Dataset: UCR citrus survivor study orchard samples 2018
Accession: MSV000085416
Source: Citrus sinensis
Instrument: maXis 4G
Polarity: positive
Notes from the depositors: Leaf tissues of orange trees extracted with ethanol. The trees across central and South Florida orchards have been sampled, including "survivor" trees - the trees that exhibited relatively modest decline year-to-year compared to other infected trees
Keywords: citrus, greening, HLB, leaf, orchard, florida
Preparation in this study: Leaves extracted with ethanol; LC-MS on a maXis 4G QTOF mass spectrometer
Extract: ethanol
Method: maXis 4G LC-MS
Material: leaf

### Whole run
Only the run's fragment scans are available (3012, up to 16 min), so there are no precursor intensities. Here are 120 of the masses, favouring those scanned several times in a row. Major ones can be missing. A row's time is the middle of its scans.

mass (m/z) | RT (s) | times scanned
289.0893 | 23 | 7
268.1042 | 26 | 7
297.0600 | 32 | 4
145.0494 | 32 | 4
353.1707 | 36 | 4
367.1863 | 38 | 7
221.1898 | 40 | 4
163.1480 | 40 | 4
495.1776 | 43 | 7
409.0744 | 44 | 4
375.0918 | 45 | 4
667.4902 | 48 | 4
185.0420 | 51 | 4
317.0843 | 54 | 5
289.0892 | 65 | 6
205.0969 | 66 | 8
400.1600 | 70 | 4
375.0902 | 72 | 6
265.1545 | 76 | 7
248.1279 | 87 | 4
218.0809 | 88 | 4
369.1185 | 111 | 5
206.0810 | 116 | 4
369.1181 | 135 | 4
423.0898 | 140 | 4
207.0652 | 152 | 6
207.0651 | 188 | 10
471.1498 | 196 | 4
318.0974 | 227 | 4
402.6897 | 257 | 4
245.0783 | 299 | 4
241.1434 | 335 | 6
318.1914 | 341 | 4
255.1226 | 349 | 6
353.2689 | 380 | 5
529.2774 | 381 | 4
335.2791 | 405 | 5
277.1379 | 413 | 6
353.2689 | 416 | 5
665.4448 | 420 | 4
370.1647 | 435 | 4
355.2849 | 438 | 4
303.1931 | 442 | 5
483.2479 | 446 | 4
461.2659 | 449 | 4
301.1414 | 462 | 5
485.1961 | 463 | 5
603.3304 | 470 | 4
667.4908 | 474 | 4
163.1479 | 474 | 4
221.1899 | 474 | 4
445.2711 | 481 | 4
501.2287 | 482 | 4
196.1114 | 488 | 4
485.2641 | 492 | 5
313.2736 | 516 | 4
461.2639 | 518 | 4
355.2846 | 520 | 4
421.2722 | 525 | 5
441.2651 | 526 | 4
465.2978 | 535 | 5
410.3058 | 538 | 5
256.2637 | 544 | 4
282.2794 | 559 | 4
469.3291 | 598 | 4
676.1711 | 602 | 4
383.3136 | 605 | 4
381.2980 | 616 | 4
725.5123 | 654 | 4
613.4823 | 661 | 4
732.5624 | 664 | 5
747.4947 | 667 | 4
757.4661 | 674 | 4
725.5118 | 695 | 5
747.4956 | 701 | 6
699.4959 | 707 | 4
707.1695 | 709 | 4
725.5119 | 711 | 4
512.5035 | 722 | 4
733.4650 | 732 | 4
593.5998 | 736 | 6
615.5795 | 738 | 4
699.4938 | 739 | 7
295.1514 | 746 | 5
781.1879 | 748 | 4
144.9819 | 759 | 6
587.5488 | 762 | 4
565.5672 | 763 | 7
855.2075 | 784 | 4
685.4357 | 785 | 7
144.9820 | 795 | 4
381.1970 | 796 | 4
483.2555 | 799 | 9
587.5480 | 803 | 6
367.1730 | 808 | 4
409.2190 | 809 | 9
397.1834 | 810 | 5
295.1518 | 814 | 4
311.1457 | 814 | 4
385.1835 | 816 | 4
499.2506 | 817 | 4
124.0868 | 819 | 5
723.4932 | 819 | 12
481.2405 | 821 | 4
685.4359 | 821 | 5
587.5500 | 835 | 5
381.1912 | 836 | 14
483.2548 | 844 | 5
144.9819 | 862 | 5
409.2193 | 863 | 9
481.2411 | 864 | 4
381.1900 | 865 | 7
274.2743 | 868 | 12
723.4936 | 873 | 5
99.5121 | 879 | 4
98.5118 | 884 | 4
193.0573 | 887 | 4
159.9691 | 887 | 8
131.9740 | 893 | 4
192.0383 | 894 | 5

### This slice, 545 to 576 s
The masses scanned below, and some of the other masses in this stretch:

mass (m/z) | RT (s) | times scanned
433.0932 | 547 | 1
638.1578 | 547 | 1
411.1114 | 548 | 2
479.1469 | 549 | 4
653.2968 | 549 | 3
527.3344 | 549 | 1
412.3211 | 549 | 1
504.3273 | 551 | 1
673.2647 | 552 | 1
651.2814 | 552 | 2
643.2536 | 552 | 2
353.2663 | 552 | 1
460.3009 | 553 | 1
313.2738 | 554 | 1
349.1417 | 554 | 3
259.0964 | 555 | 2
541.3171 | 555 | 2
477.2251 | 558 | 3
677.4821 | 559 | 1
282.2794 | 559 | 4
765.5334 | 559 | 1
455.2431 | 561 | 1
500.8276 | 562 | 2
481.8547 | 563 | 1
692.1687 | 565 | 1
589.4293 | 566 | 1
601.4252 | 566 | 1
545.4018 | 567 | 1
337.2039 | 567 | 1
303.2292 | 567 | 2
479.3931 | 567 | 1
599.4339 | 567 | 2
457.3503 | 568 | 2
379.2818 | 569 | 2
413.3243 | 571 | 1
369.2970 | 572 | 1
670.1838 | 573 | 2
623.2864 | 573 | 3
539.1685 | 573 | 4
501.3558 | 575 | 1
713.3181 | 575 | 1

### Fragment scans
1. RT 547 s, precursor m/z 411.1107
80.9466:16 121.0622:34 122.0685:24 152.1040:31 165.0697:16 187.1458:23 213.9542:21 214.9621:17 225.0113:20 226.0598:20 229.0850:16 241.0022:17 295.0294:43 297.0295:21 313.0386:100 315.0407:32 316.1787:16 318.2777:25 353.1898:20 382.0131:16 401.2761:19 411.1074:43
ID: Ion formula C21H25Cl2O4+; adduct and structure open. A better scan would help confirm this. Much of the strong signal is not assigned to this ion.

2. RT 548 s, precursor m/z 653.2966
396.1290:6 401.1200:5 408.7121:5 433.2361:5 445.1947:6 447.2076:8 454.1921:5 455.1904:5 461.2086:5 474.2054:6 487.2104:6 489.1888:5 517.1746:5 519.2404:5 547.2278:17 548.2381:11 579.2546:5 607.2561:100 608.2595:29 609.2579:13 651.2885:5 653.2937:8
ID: Tentative composition C37H41N4O7+.

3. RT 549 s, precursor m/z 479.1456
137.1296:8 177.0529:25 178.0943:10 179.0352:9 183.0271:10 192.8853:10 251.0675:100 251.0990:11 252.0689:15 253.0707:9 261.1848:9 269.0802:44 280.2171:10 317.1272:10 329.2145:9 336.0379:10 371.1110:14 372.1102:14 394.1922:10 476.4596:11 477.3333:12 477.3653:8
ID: Tentative composition C28H24NaO6+. A better scan would help confirm this.
Peaks:
- 177.0529: C8H10NaO3+
- 251.0675: C14H12NaO3+
- 269.0802: C16H13O4+
- 372.1102: C25H17NaO2+•

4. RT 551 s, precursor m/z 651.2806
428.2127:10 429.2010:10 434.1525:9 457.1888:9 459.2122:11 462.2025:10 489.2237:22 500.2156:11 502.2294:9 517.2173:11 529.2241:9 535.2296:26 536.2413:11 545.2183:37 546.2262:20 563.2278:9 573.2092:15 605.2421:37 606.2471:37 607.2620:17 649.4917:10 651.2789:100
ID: Tentative composition C37H39N4O7+.
Peaks:
- 429.2010: C23H29N2O6+
- 457.1888: C31H25N2O2+ (loss of C6H14N2O5)
- 459.2122: C24H31N2O7+ (loss of C13H8N2)
- 462.2025: C26H28N3O5+ (loss of C11H11NO2)
- 489.2237: C28H31N3O5+•
- 500.2156: C29H30N3O5+ (loss of C8H9NO2)
- 535.2296: C29H33N3O7+•
- 536.2413: C34H34NO5+ (loss of C3H5N3O2)
- 545.2183: C33H29N4O4+ (loss of C4H10O3)
- 546.2262: C35H32NO5+ (loss of C2H7N3O2)
- 563.2278: C33H31N4O5+ (loss of C4H8O2)
- 651.2789: C37H39N4O7+ precursor

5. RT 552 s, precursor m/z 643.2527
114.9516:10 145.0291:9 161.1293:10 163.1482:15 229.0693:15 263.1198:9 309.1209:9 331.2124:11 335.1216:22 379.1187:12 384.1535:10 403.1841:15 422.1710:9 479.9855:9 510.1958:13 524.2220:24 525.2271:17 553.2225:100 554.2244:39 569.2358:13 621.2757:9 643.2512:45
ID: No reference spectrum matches. Formula: undetermined. Fragments with one fitting formula: 163.1482 C12H19+.

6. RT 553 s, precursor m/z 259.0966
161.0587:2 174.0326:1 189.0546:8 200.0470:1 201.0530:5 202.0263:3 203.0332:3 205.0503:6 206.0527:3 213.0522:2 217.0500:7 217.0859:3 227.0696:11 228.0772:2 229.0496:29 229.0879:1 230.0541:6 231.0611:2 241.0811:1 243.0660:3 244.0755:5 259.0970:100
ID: C15H15O4+; most likely C15H14O4 as [M+H]+. No structure assigned.
Peaks:
- 161.0587: C10H9O2+ (loss of C5H6O2)
- 189.0546: C11H9O3+ (loss of C4H6O)
- 203.0332: C11H7O4+ (loss of C4H8)
- 217.0500: C12H9O4+ (loss of C3H6)
- 217.0859: C13H13O3+ (loss of C2H2O)
- 227.0696: C14H11O3+ (loss of CH4O)
- 229.0496: C13H9O4+ (loss of C2H6)
- 259.0970: C15H15O4+ precursor
Chance of each structure for C15H14O4 [M+H]+:
- Xanthoxyletin, COc1c2c(cc3oc(=O)ccc13)OC(C)(C)C=C2, p=0.24
- 5-Methoxyseselin, COc1cc2c(c3oc(=O)ccc13)C=CC(C)(C)O2, p=0.07
- none of these, p=0.69

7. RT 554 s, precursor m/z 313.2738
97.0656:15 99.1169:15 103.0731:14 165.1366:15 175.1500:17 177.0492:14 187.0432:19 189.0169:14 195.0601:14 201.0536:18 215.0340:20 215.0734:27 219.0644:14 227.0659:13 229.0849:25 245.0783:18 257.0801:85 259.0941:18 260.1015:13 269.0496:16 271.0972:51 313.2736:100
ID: Ion formula C19H37O3+; adduct and structure open. A better scan would help confirm this. Much of the strong signal is not assigned to this ion.

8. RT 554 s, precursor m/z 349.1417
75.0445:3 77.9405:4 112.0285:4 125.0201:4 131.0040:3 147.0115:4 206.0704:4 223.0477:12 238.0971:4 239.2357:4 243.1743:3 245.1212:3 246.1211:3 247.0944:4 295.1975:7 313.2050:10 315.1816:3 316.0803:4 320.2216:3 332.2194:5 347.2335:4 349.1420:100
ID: Tentative composition C20H22NaO4+. A better scan would help confirm this.

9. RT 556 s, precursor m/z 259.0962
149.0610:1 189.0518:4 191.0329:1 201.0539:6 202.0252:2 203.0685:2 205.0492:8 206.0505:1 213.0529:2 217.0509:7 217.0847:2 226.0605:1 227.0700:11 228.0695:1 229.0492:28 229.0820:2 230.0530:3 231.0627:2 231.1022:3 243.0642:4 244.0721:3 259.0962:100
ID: Ion formula C15H15O4+; adduct and structure open.
Peaks:
- 191.0329: C10H7O4+ (loss of C5H8)
- 201.0539: C12H9O3+ (loss of C3H6O)
- 205.0492: C11H9O4+ (loss of C4H6)
- 217.0847: C13H13O3+ (loss of C2H2O)
- 227.0700: C14H11O3+ (loss of CH4O)
- 229.0492: C13H9O4+ (loss of C2H6)
- 243.0642: C14H11O4+ (loss of CH4)
- 244.0721: C14H12O4+•
- 259.0962: C15H15O4+ precursor

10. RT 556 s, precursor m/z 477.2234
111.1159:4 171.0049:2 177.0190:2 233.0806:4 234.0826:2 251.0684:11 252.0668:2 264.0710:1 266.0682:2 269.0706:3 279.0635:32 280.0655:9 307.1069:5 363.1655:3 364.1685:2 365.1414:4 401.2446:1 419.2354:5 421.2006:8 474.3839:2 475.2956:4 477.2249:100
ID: Tentative composition C27H34NaO6+. A better scan would help confirm this.

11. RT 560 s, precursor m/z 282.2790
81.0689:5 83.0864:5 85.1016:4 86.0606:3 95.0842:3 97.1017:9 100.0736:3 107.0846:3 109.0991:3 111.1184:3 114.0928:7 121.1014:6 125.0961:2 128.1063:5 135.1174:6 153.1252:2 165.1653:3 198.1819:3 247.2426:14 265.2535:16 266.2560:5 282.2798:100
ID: Ion formula C18H36NO+; adduct and structure open.

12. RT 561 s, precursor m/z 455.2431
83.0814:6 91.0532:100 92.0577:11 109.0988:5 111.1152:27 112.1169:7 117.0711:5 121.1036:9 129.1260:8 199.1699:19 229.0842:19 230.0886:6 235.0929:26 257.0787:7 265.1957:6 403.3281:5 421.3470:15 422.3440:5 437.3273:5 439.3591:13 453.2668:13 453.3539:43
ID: Tentative composition C27H35O6+. Much of the strong signal is not assigned to this ion.

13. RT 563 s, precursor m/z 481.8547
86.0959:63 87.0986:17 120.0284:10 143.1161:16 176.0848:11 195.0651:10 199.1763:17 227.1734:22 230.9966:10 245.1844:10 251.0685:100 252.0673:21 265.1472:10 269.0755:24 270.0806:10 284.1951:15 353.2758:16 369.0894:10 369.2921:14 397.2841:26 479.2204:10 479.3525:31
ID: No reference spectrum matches. Formula: undetermined. Fragments with one fitting formula: 86.0959 C5H12N+. Often a marker: 86.0959 (leucine or isoleucine immonium); isomers are possible.

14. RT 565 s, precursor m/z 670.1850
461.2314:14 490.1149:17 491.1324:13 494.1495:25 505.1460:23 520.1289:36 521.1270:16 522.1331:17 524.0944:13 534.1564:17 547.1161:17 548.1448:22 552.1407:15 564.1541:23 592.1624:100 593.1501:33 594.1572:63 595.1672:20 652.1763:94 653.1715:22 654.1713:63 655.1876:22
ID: Formula only (level 4): C30H26F3N7O8, [M+H]+.
Peaks:
- 564.1541: C27H22F2N6O6+•
- 593.1501: C29H22F3N5O6+•
- 594.1572: C29H23F3N5O6+ (loss of CH4N2O2)
- 595.1672: C29H24F3N5O6+•
- 652.1763: C30H25F3N7O7+ (loss of H2O)

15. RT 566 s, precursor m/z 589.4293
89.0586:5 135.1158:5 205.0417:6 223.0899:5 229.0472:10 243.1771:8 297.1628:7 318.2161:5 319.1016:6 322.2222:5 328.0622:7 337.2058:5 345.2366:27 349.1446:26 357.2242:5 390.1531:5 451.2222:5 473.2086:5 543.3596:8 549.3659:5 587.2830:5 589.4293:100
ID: Tentative composition C30H62NaO9+. This ion alone may not settle the call.

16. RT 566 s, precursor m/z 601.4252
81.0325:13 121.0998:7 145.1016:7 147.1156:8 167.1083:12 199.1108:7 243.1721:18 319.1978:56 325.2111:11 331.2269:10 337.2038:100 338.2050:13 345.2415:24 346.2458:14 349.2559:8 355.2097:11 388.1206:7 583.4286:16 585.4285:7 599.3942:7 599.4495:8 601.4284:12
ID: Ion formula C40H57O4+; adduct and structure open. A better scan would help confirm this. Much of the strong signal is not assigned to this ion.

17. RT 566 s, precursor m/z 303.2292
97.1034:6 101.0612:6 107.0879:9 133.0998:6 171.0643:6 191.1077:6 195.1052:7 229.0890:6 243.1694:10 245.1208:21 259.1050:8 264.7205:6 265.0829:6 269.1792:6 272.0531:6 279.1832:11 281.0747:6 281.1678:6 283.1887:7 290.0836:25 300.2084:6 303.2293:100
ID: Ion formula C18H32NaO2+; adduct and structure open. This ion alone may not settle the call.

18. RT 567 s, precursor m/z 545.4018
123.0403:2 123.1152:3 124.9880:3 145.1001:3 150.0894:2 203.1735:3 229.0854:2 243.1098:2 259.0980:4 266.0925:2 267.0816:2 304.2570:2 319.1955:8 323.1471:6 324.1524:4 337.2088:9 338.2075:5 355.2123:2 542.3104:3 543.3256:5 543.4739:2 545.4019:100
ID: Tentative composition C28H58NaO8+. This ion alone may not settle the call.

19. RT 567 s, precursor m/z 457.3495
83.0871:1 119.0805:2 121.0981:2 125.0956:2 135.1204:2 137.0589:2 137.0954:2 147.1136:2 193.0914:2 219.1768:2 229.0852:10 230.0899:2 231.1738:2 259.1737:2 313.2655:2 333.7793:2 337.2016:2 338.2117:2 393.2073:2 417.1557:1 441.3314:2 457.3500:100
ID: Tentative composition C24H50NaO6+. This ion alone may not settle the call.

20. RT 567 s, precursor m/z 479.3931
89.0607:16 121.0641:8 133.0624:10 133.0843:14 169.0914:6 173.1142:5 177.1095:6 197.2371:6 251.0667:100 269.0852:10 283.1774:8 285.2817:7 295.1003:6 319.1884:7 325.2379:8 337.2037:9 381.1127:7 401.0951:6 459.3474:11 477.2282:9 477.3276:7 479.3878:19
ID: Tentative composition C26H55O7+. A better scan would help confirm this. Much of the strong signal is not assigned to this ion.

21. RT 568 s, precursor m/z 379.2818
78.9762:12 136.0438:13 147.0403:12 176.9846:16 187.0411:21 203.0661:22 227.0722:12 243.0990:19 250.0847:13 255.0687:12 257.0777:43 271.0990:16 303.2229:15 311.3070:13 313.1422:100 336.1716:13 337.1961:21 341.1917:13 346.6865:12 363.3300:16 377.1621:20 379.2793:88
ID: Ion formula C21H40NaO4+; adduct and structure open. This ion alone may not settle the call. Much of the strong signal is not assigned to this ion.

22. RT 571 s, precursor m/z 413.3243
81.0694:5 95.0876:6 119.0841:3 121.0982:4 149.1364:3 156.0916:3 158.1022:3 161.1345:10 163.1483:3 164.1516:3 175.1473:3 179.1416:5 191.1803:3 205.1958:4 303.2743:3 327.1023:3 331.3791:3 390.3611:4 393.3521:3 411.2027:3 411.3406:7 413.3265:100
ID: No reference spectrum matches. Formula: undetermined. Fragments with one fitting formula: 163.1483 C12H19+, 81.0694 C6H9+.

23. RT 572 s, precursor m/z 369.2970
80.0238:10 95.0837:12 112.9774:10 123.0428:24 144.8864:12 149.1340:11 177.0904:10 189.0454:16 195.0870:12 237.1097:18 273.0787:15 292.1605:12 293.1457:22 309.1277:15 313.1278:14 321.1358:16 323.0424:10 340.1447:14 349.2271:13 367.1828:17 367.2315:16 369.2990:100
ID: Ion formula C20H42NaO4+; adduct and structure open. This ion alone may not settle the call. Much of the strong signal is not assigned to this ion.

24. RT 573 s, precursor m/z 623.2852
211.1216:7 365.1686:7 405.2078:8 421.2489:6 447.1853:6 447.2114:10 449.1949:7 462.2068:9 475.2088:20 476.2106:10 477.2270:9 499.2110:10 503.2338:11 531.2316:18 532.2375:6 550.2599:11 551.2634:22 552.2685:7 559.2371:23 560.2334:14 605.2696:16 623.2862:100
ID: Tentative composition C36H39N4O6+. A better scan would help confirm this.
Peaks:
- 365.1686: C18H25N2O6+
- 421.2489: C26H33N2O3+
- 447.1853: C33H23N2+
- 462.2068: C31H28NO3+ (loss of C5H11N3O3)
- 477.2270: C30H29N4O2+ (loss of C6H10O4)
- 499.2110: C31H31O6+ (loss of C5H8N4)
- 503.2338: C33H31N2O3+ (loss of C3H8N2O3)
- 550.2599: C35H36NO5+ (loss of CH3N3O)
- 551.2634: C33H35N4O4+ (loss of C3H4O2)
- 623.2862: C36H39N4O6+ precursor
Chance of each structure for C36H38N4O6 [M+H]+:
- COC(=O)CCC1=C(C)c2cc3[nH]c(cc4nc(cc5[nH]c(cc1n2)c(CCC(=O)OC)c5C)C(C1CO1)=C4C)c(C1CO1)c3C, p=0.11
- COC(=O)CCC1=C(C)c2cc3[nH]c(cc4[nH]c(cc5nc(cc1n2)C(CCC(=O)OC)=C5C)c(C1CO1)c4C)c(C1CO1)c3C, p=0.11
- COC(=O)CCc1c(C)c2cc3nc(cc4nc(cc5[nH]c(cc1[nH]2)c(CCC(=O)OC)c5C)C(CC=O)=C4C)C(CC=O)=C3C, p=0.06
- none of these, p=0.72

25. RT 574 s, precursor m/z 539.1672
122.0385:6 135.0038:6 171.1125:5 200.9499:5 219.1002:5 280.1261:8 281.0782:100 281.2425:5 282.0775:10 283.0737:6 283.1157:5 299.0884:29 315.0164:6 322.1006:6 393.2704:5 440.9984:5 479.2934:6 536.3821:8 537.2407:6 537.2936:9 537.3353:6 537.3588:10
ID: Tentative composition C30H28NaO8+.
Peaks:
- 219.1002: C13H15O3+
- 281.0782: C15H14NaO4+
- 283.0737: C20H11O2+
- 299.0884: C15H16NaO5+

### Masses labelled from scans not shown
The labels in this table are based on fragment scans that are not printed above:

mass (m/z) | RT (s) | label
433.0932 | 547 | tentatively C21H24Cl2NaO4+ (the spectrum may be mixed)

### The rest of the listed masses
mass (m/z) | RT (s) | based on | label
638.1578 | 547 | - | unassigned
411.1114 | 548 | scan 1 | probably C21H25Cl2O4+ (the spectrum may be mixed)
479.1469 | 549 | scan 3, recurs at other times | tentatively C28H24NaO6+ (perhaps background, or a peak's tail)
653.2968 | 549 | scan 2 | tentatively C37H41N4O7+
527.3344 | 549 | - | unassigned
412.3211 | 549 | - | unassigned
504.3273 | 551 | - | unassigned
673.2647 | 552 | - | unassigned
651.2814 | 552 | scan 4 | tentatively C37H39N4O7+
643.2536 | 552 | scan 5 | unassigned
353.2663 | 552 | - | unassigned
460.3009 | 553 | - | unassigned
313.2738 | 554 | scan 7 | probably C19H37O3+ (the spectrum may be mixed)
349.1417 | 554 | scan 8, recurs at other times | tentatively C20H22NaO4+ (perhaps background, or a peak's tail)
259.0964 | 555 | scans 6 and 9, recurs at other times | probably C15H14O4 [M+H]+ (perhaps background, or a peak's tail)
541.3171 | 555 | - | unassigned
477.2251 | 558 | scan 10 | tentatively C27H34NaO6+
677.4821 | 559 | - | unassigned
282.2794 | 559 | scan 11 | probably C18H36NO+
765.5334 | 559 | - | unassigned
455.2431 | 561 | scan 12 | tentatively C27H35O6+ (the spectrum may be mixed)
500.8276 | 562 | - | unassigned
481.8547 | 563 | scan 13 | unassigned
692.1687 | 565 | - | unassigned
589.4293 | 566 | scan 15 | tentatively C30H62NaO9+
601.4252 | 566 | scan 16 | probably C40H57O4+ (the spectrum may be mixed)
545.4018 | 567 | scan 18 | tentatively C28H58NaO8+
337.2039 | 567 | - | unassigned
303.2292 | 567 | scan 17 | probably C18H32NaO2+
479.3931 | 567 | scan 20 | tentatively C26H55O7+ (the spectrum may be mixed)
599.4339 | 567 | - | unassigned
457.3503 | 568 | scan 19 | tentatively C24H50NaO6+
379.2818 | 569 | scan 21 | probably C21H40NaO4+ (the spectrum may be mixed)
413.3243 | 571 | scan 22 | unassigned
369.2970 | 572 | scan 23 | probably C20H42NaO4+ (the spectrum may be mixed)
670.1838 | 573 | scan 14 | probably C30H26F3N7O8 [M+H]+
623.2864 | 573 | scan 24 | tentatively C36H39N4O6+
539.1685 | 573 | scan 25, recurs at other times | tentatively C30H28NaO8+ (perhaps background, or a peak's tail)
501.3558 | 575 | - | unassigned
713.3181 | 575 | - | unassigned